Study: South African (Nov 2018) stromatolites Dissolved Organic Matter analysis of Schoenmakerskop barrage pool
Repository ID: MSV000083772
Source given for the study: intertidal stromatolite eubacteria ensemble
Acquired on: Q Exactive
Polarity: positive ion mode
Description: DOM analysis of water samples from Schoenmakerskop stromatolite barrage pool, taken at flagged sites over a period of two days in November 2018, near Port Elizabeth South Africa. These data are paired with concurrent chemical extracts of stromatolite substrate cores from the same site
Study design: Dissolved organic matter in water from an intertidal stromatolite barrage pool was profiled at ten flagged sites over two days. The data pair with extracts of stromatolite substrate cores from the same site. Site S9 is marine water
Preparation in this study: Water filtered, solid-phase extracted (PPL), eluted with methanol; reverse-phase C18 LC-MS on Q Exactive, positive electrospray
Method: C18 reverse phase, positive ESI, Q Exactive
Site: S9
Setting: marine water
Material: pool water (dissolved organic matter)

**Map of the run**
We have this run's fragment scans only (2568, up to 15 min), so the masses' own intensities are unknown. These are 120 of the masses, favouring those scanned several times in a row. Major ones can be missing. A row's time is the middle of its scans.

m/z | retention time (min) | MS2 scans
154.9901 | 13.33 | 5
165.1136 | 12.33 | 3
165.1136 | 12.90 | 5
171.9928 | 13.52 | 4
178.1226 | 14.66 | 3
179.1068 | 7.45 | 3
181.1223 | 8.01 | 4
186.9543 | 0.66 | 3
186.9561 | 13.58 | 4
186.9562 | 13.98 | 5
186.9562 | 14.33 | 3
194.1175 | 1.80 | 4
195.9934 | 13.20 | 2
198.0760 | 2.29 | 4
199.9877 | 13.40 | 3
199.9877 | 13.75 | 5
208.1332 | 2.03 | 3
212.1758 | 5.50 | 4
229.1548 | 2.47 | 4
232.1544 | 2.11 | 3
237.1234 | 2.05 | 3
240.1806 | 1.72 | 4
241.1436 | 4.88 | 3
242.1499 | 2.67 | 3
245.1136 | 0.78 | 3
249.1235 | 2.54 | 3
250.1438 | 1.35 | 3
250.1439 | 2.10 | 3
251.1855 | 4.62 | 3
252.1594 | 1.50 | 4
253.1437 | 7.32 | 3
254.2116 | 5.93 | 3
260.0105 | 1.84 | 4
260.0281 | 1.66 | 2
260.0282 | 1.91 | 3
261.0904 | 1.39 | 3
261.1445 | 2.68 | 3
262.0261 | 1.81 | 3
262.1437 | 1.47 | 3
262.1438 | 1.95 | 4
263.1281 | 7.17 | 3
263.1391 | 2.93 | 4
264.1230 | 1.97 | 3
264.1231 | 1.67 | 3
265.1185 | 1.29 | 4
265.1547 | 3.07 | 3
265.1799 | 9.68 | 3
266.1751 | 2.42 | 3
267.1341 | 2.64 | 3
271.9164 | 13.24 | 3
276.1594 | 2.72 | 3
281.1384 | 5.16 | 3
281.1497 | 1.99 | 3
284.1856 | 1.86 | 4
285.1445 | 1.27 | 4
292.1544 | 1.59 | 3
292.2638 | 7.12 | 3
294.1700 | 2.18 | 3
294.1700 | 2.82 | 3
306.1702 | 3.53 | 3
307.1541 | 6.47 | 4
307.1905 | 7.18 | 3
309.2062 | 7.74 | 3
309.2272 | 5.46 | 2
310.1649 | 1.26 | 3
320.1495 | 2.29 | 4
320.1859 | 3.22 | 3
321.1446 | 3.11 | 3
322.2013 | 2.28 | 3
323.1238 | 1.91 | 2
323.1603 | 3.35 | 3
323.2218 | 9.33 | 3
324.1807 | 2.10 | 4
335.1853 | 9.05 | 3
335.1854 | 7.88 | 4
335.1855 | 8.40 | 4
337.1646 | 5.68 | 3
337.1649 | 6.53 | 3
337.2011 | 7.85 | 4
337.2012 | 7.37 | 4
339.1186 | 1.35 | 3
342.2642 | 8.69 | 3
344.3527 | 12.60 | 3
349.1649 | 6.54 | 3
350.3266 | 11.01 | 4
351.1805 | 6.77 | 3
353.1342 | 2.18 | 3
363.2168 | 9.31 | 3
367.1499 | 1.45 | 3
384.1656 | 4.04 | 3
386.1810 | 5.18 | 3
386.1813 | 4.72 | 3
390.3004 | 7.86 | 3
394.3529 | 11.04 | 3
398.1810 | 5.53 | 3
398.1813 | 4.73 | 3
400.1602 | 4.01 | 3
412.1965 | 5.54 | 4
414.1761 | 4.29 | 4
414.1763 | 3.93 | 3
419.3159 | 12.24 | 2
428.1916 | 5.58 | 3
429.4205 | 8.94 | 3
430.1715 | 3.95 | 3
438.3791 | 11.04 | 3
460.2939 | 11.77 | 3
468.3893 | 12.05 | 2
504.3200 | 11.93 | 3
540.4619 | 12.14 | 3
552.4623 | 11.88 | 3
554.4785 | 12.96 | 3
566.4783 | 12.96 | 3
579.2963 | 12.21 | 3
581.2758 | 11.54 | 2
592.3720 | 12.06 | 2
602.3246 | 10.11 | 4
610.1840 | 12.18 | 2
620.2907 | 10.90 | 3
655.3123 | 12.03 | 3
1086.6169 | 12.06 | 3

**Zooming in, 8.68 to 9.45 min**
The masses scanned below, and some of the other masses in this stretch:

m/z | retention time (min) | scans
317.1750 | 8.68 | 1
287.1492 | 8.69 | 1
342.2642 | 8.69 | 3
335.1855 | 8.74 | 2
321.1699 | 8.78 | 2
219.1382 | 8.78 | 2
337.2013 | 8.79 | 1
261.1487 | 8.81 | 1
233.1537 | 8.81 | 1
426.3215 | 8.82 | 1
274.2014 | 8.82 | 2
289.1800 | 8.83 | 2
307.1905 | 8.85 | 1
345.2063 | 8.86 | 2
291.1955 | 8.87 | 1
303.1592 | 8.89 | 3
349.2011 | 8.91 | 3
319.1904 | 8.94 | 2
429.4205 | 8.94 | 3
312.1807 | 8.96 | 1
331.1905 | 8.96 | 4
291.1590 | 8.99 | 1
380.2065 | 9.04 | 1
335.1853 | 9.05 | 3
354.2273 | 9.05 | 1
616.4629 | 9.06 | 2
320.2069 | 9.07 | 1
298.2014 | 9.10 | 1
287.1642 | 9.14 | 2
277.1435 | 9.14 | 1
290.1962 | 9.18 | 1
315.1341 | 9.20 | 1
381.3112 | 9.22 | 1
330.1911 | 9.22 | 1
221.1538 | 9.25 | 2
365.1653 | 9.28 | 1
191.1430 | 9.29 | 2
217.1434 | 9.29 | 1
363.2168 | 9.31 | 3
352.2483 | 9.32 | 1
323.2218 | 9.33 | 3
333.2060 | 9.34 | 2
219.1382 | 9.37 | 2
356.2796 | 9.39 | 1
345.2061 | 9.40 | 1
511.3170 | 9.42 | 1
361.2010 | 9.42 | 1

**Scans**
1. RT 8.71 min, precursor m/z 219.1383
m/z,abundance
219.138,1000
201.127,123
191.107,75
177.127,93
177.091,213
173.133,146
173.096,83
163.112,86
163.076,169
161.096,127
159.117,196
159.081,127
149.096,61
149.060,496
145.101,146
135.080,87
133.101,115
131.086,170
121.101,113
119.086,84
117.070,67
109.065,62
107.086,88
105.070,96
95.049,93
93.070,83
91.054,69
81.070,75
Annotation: The ion is C14H19O2+.
Assigned peaks: 81.070 C6H9+; 91.054 C7H7+; 93.070 C7H9+; 95.049 C6H7O+; 105.070 C8H9+; 107.086 C8H11+; 109.065 C7H9O+; 117.070 C9H9+; 119.086 C9H11+; 121.101 C9H13+ loss of C5H6O2; 131.086 C10H11+ loss of C4H8O2; 133.101 C10H13+ loss of C4H6O2; 135.080 C9H11O+ loss of C5H8O; 145.101 C11H13+ loss of C3H6O2; 149.060 C9H9O2+ loss of C5H10; 149.096 C10H13O+ loss of C4H6O; 159.081 C11H11O+ loss of C3H8O; 159.117 C12H15+ loss of C2H4O2; 161.096 C11H13O+ loss of C3H6O; 163.076 C10H11O2+ loss of C4H8; 163.112 C11H15O+ loss of C3H4O; 173.096 C12H13O+ loss of C2H6O; 173.133 C13H17+ loss of CH2O2; 177.091 C11H13O2+ loss of C3H6; 177.127 C12H17O+ loss of C2H2O; 191.107 C12H15O2+ loss of C2H4; 201.127 C14H17O+ loss of H2O; 219.138 C14H19O2+ precursor

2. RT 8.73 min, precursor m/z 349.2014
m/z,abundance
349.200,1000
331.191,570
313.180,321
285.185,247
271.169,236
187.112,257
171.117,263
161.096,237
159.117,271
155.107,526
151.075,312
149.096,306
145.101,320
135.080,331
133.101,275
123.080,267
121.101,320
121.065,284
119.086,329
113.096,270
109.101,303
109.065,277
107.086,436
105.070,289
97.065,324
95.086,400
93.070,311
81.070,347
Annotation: Likely formula C20H28O5 ([M+H]+, ion C20H29O5+).
Assigned peaks: 81.070 C6H9+; 93.070 C7H9+; 95.086 C7H11+; 97.065 C6H9O+; 105.070 C8H9+; 107.086 C8H11+; 109.065 C7H9O+; 109.101 C8H13+; 113.096 C7H13O+; 119.086 C9H11+; 121.065 C8H9O+; 121.101 C9H13+; 123.080 C8H11O+; 133.101 C10H13+; 135.080 C9H11O+; 145.101 C11H13+; 149.096 C10H13O+; 151.075 C9H11O2+; 155.107 C9H15O2+; 159.117 C12H15+; 161.096 C11H13O+; 171.117 C13H15+; 187.112 C13H15O+; 271.169 C18H23O2+ loss of C2H6O3; 285.185 C19H25O2+ loss of CH2O2 + H2O; 313.180 C20H25O3+ loss of 2 H2O; 331.191 C20H27O4+ loss of H2O; 349.200 C20H29O5+ precursor

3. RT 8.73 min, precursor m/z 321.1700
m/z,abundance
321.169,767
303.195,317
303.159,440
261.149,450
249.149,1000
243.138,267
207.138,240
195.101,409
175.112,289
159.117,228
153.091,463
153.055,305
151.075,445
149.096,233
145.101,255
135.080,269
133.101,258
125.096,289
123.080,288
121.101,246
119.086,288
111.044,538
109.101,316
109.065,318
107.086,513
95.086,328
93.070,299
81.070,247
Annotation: The ion is C18H25O5+.
Assigned peaks: 81.070 C6H9+; 93.070 C7H9+; 95.086 C7H11+; 107.086 C8H11+; 109.065 C7H9O+; 109.101 C8H13+; 111.044 C6H7O2+; 119.086 C9H11+; 121.101 C9H13+; 123.080 C8H11O+; 125.096 C8H13O+; 133.101 C10H13+; 135.080 C9H11O+; 145.101 C11H13+; 149.096 C10H13O+; 151.075 C9H11O2+; 153.055 C8H9O3+; 153.091 C9H13O2+; 159.117 C12H15+; 175.112 C12H15O+; 195.101 C11H15O3+; 207.138 C13H19O2+; 243.138 C16H19O2+ loss of C2H6O3; 249.149 C15H21O3+ loss of C3H4O2; 261.149 C16H21O3+ loss of C2H4O2; 303.159 C18H23O4+ loss of H2O; 321.169 C18H25O5+ precursor

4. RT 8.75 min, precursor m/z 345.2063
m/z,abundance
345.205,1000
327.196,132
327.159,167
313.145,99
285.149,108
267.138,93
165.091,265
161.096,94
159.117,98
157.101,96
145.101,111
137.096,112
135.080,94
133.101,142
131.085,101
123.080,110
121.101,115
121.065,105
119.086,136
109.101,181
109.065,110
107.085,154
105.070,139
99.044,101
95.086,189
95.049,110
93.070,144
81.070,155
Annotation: The ion is C21H29O4+.
Assigned peaks: 81.070 C6H9+; 93.070 C7H9+; 95.049 C6H7O+; 95.086 C7H11+; 99.044 C5H7O2+; 105.070 C8H9+; 107.085 C8H11+; 109.065 C7H9O+; 109.101 C8H13+; 119.086 C9H11+; 121.065 C8H9O+; 121.101 C9H13+; 123.080 C8H11O+; 131.085 C10H11+; 133.101 C10H13+; 135.080 C9H11O+; 137.096 C9H13O+; 145.101 C11H13+; 157.101 C12H13+; 159.117 C12H15+; 161.096 C11H13O+; 165.091 C10H13O2+; 267.138 C18H19O2+; 285.149 C18H21O3+ loss of C3H8O; 327.196 C21H27O3+ loss of H2O; 345.205 C21H29O4+ precursor

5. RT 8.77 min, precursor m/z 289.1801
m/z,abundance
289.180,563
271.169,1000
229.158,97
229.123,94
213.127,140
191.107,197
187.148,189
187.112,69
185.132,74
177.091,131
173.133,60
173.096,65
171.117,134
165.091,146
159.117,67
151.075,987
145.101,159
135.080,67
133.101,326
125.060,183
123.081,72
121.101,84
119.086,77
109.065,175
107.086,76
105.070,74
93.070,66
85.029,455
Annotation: The ion is C18H25O3+.
Assigned peaks: 85.029 C4H5O2+; 93.070 C7H9+; 105.070 C8H9+; 107.086 C8H11+; 109.065 C7H9O+; 119.086 C9H11+; 121.101 C9H13+; 123.081 C8H11O+; 125.060 C7H9O2+; 133.101 C10H13+; 135.080 C9H11O+; 145.101 C11H13+; 151.075 C9H11O2+; 159.117 C12H15+; 165.091 C10H13O2+; 171.117 C13H15+; 173.096 C12H13O+; 173.133 C13H17+; 177.091 C11H13O2+; 185.132 C14H17+; 187.112 C13H15O+; 187.148 C14H19+; 191.107 C12H15O2+ loss of C6H10O; 213.127 C15H17O+ loss of C3H8O2; 229.123 C15H17O2+ loss of C3H8O; 229.158 C16H21O+ loss of C2H4O2; 271.169 C18H23O2+ loss of H2O; 289.180 C18H25O3+ precursor

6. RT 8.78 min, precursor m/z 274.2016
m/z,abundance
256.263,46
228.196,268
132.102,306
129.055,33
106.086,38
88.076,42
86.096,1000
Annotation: Likely formula C14H27NO4 ([M+H]+, ion C14H28NO4+).
Assigned peaks: 86.096 C5H12N+; 88.076 C4H10NO+; 132.102 C6H14NO2+; 228.196 C13H26NO2+ loss of CH2O2

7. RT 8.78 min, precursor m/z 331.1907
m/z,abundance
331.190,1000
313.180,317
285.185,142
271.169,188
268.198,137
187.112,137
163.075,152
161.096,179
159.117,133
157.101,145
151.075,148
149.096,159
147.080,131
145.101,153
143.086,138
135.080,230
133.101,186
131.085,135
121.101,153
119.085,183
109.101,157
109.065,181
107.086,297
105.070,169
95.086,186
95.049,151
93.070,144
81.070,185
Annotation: The ion is C20H27O4+.
Assigned peaks: 81.070 C6H9+; 93.070 C7H9+; 95.049 C6H7O+; 95.086 C7H11+; 105.070 C8H9+; 107.086 C8H11+; 109.065 C7H9O+; 109.101 C8H13+; 119.085 C9H11+; 121.101 C9H13+; 131.085 C10H11+; 133.101 C10H13+; 135.080 C9H11O+; 143.086 C11H11+; 145.101 C11H13+; 147.080 C10H11O+; 149.096 C10H13O+; 151.075 C9H11O2+; 157.101 C12H13+; 159.117 C12H15+; 161.096 C11H13O+; 163.075 C10H11O2+; 187.112 C13H15O+; 271.169 C18H23O2+ loss of C2H4O2; 285.185 C19H25O2+ loss of CH2O2; 313.180 C20H25O3+ loss of H2O; 331.190 C20H27O4+ precursor

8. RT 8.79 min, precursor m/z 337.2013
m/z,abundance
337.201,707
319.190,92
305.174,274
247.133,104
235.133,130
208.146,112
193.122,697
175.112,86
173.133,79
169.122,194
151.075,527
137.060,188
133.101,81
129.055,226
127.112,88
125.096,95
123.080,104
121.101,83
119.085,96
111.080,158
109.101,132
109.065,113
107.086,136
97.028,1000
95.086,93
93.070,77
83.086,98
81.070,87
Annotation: The ion is C19H29O5+.
Assigned peaks: 81.070 C6H9+; 83.086 C6H11+; 93.070 C7H9+; 95.086 C7H11+; 97.028 C5H5O2+; 107.086 C8H11+; 109.065 C7H9O+; 109.101 C8H13+; 111.080 C7H11O+; 119.085 C9H11+; 121.101 C9H13+; 123.080 C8H11O+; 125.096 C8H13O+; 127.112 C8H15O+; 129.055 C6H9O3+; 133.101 C10H13+; 137.060 C8H9O2+; 151.075 C9H11O2+; 169.122 C10H17O2+; 173.133 C13H17+; 175.112 C12H15O+; 193.122 C12H17O2+; 208.146 C13H20O2+•; 235.133 C14H19O3+; 247.133 C15H19O3+ loss of C4H10O2; 305.174 C18H25O4+ loss of CH4O; 319.190 C19H27O4+ loss of H2O; 337.201 C19H29O5+ precursor

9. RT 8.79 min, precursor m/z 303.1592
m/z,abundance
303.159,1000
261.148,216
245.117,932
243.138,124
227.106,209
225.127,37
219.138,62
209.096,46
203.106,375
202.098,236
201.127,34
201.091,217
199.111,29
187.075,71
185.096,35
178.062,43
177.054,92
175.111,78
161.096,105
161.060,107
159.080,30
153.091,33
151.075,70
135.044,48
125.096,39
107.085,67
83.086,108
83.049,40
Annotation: The ion is C18H23O4+.
Assigned peaks: 83.049 C5H7O+; 83.086 C6H11+; 107.085 C8H11+; 125.096 C8H13O+; 135.044 C8H7O2+; 151.075 C9H11O2+; 161.060 C10H9O2+; 161.096 C11H13O+; 175.111 C12H15O+; 177.054 C10H9O3+; 187.075 C12H11O2+; 201.091 C13H13O2+; 202.098 C13H14O2+•; 203.106 C13H15O2+; 209.096 C15H13O+; 219.138 C14H19O2+ loss of C4H4O2; 225.127 C16H17O+ loss of C2H6O3; 227.106 C15H15O2+ loss of C3H8O2; 243.138 C16H19O2+ loss of C2H4O2; 245.117 C15H17O3+ loss of C3H6O; 261.148 C16H21O3+ loss of C2H2O; 303.159 C18H23O4+ precursor

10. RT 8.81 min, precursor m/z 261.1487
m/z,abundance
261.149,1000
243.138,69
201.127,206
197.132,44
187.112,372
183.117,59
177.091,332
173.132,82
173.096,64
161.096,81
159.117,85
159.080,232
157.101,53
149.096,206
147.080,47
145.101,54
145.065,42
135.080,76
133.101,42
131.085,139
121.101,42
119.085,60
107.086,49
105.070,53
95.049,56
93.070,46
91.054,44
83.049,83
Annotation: The ion is C16H21O3+.
Assigned peaks: 83.049 C5H7O+; 91.054 C7H7+; 93.070 C7H9+; 95.049 C6H7O+; 105.070 C8H9+; 107.086 C8H11+; 119.085 C9H11+; 121.101 C9H13+; 131.085 C10H11+; 133.101 C10H13+; 135.080 C9H11O+; 145.065 C10H9O+; 145.101 C11H13+; 147.080 C10H11O+; 149.096 C10H13O+; 157.101 C12H13+; 159.080 C11H11O+; 159.117 C12H15+; 161.096 C11H13O+; 173.096 C12H13O+ loss of C4H8O2; 173.132 C13H17+ loss of C3H4O3; 177.091 C11H13O2+ loss of C5H8O; 183.117 C14H15+ loss of C2H6O3; 187.112 C13H15O+ loss of C3H6O2; 197.132 C15H17+ loss of CH2O2 + H2O; 201.127 C14H17O+ loss of C2H4O2; 243.138 C16H19O2+ loss of H2O; 261.149 C16H21O3+ precursor

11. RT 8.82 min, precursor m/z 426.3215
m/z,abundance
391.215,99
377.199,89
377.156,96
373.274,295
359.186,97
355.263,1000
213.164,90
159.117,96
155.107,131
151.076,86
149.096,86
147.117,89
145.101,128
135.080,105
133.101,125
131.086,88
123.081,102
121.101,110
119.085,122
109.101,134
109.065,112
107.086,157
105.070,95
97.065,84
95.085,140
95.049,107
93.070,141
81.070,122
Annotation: Likely cholic acid, CC(CCC(=O)O)C1CCC2C3C(O)CC4CC(O)CCC4(C)C3CC(O)C12C or a close isomer (C24H40O5, [M+NH4]+). Likely class: Steroids and steroid derivatives.
Chance of each structure for C24H40O5 [M+NH4]+: cholic acid, CC(CCC(=O)O)C1CCC2C3C(O)CC4CC(O)CCC4(C)C3CC(O)C12C: 0.16; CC(CCC(=O)O)C1CCC2C3C(O)CC4CC(O)CCC4(C)C3C(O)CC12C: 0.09; avicholic acid, CC(CCC(=O)O)C1C(O)CC2C3C(O)CC4CC(O)CCC4(C)C3CCC21C: 0.08; CC(CCC(=O)O)C1C(O)CC2C3C(O)CC4CCCCC4(C)C3CC(O)C21C: 0.08; 3a,7a,14a-(OH)3-5b-cholanic acid, CC(CCC(=O)O)C1CCC2(O)C3C(O)CC4CC(O)CCC4(C)C3CCC12C: 0.07; none of these: 0.52
Assigned peaks: 81.070 C6H9+; 93.070 C7H9+; 95.049 C6H7O+; 95.085 C7H11+; 97.065 C6H9O+; 105.070 C8H9+; 107.086 C8H11+; 109.065 C7H9O+; 109.101 C8H13+; 119.085 C9H11+; 121.101 C9H13+; 123.081 C8H11O+; 131.086 C10H11+; 133.101 C10H13+; 135.080 C9H11O+; 145.101 C11H13+; 147.117 C11H15+; 149.096 C10H13O+; 151.076 C9H11O2+; 155.107 C9H15O2+; 159.117 C12H15+; 213.164 C16H21+; 355.263 C24H35O2+; 373.274 C24H37O3+ loss of 2 H2O + NH3

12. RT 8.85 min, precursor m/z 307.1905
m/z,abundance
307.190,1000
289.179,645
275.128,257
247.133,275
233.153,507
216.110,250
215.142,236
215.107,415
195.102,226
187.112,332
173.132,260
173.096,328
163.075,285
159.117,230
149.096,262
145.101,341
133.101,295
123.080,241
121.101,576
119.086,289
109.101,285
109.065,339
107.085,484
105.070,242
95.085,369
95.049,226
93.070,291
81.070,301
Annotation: The ion is C18H27O4+.
Assigned peaks: 81.070 C6H9+; 93.070 C7H9+; 95.049 C6H7O+; 95.085 C7H11+; 105.070 C8H9+; 107.085 C8H11+; 109.065 C7H9O+; 109.101 C8H13+; 119.086 C9H11+; 121.101 C9H13+; 123.080 C8H11O+; 133.101 C10H13+; 145.101 C11H13+; 149.096 C10H13O+; 159.117 C12H15+; 163.075 C10H11O2+; 173.096 C12H13O+; 173.132 C13H17+; 187.112 C13H15O+; 195.102 C11H15O3+; 215.142 C15H19O+ loss of C3H8O3; 233.153 C15H21O2+ loss of C3H6O2; 247.133 C15H19O3+ loss of C3H8O; 289.179 C18H25O3+ loss of H2O; 307.190 C18H27O4+ precursor

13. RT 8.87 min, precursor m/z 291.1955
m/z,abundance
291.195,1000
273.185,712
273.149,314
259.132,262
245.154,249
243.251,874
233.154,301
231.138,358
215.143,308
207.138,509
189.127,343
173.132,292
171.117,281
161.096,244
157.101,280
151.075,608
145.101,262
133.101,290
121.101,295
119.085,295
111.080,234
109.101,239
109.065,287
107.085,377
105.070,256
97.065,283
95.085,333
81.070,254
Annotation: The ion is C18H27O3+.
Assigned peaks: 81.070 C6H9+; 95.085 C7H11+; 97.065 C6H9O+; 105.070 C8H9+; 107.085 C8H11+; 109.065 C7H9O+; 109.101 C8H13+; 111.080 C7H11O+; 119.085 C9H11+; 121.101 C9H13+; 133.101 C10H13+; 145.101 C11H13+; 151.075 C9H11O2+; 157.101 C12H13+; 161.096 C11H13O+; 171.117 C13H15+; 173.132 C13H17+; 189.127 C13H17O+; 207.138 C13H19O2+ loss of C5H8O; 215.143 C15H19O+ loss of C3H8O2; 231.138 C15H19O2+ loss of C3H8O; 233.154 C15H21O2+ loss of C3H6O; 245.154 C16H21O2+ loss of C2H6O; 273.185 C18H25O2+ loss of H2O; 291.195 C18H27O3+ precursor

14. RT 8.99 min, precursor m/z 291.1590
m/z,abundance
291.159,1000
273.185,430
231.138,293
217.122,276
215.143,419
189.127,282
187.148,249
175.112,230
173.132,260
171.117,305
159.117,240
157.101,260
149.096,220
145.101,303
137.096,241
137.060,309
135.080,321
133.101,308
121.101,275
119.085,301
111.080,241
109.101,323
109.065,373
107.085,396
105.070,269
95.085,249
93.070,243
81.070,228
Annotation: The ion is C17H23O4+.
Assigned peaks: 81.070 C6H9+; 93.070 C7H9+; 95.085 C7H11+; 105.070 C8H9+; 107.085 C8H11+; 109.065 C7H9O+; 109.101 C8H13+; 111.080 C7H11O+; 119.085 C9H11+; 121.101 C9H13+; 133.101 C10H13+; 135.080 C9H11O+; 137.060 C8H9O2+; 137.096 C9H13O+; 145.101 C11H13+; 149.096 C10H13O+; 157.101 C12H13+; 159.117 C12H15+; 171.117 C13H15+; 173.132 C13H17+; 175.112 C12H15O+; 187.148 C14H19+; 189.127 C13H17O+; 215.143 C15H19O+ loss of C2H4O3; 217.122 C14H17O2+ loss of C3H6O2; 231.138 C15H19O2+ loss of C2H4O2; 291.159 C17H23O4+ precursor

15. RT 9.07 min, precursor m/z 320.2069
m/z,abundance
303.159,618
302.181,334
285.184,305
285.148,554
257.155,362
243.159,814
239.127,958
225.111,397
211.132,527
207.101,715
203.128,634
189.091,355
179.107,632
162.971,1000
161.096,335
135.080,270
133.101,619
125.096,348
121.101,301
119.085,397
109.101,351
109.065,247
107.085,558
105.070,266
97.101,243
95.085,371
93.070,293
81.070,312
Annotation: Likely formula C15H26O6 ([M+NH4]+, ion C15H30NO6+).
Assigned peaks: 81.070 C6H9+; 93.070 C7H9+; 95.085 C7H11+; 97.101 C7H13+; 105.070 C8H9+; 107.085 C8H11+; 109.065 C7H9O+; 109.101 C8H13+; 119.085 C9H11+; 121.101 C9H13+; 125.096 C8H13O+; 133.101 C10H13+; 135.080 C9H11O+; 161.096 C11H13O+; 189.091 C12H13O2+; 203.128 C10H19O4+; 207.101 C12H15O3+; 211.132 C12H19O3+; 239.127 C13H19O4+; 243.159 C13H23O4+ loss of C2H7NO2

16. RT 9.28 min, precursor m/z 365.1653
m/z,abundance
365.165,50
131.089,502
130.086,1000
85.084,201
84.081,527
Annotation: Low-mass fragments fit 130.086 C6H12NO2+, 84.081 C5H10N+. Possible markers: 84.081 (lysine or pipecolate immonium).

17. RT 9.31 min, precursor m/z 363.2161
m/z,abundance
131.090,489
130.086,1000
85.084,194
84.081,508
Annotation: Low-mass fragments fit 130.086 C6H12NO2+, 84.081 C5H10N+. Possible markers: 84.081 (lysine or pipecolate immonium).

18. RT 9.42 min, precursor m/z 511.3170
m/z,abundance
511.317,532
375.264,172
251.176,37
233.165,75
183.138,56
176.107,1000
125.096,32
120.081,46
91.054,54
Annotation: Best ion formula, uncertain: C30H43N2O5+.
Assigned peaks: 91.054 C7H7+; 120.081 C8H10N+; 176.107 C11H14NO+; 183.138 C11H19O2+; 233.165 C14H21N2O+; 375.264 C22H35N2O3+; 511.317 C30H43N2O5+ precursor

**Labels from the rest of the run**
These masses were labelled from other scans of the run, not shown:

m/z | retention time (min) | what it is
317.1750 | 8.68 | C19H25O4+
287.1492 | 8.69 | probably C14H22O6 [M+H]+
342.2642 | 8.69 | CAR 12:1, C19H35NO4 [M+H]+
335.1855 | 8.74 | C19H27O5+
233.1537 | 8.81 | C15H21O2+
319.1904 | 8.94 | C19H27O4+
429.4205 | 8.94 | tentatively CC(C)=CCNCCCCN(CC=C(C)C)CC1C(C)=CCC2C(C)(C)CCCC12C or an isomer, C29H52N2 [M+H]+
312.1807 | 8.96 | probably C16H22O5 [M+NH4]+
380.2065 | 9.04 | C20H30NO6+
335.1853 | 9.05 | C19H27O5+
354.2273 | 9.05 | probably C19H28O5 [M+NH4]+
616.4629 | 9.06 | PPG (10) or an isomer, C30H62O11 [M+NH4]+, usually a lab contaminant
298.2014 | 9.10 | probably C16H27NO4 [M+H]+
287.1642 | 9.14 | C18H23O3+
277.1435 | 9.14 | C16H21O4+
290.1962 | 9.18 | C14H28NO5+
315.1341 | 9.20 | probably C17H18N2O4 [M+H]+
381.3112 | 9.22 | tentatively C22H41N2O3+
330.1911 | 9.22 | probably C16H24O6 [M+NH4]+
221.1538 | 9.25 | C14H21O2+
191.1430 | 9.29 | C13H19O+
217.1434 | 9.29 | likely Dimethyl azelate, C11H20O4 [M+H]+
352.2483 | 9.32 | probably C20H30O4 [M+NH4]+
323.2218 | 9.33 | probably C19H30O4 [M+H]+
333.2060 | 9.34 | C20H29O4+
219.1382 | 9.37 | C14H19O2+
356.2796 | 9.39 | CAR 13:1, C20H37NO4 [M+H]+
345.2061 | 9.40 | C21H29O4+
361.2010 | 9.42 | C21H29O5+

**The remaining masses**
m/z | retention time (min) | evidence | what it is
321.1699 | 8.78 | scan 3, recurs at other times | C18H25O5+ (perhaps background, or a peak's tail)
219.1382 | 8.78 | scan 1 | C14H19O2+
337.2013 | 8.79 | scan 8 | C19H29O5+
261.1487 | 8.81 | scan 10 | C16H21O3+
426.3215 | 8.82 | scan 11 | likely cholic acid or an isomer, C24H40O5 [M+NH4]+
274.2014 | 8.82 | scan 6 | probably C14H27NO4 [M+H]+
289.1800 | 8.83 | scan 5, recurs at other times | C18H25O3+ (perhaps background, or a peak's tail)
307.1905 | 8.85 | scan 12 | C18H27O4+
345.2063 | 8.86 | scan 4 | C21H29O4+
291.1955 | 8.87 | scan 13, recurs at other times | C18H27O3+ (perhaps background, or a peak's tail)
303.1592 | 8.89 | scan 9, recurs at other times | C18H23O4+ (perhaps background, or a peak's tail)
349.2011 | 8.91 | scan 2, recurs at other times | probably C20H28O5 [M+H]+ (perhaps background, or a peak's tail)
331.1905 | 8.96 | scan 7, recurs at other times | C20H27O4+ (perhaps background, or a peak's tail)
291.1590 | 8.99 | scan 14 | C17H23O4+
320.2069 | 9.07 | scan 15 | probably C15H26O6 [M+NH4]+
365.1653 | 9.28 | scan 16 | not assigned
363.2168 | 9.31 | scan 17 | not assigned
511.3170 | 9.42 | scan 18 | tentatively C30H43N2O5+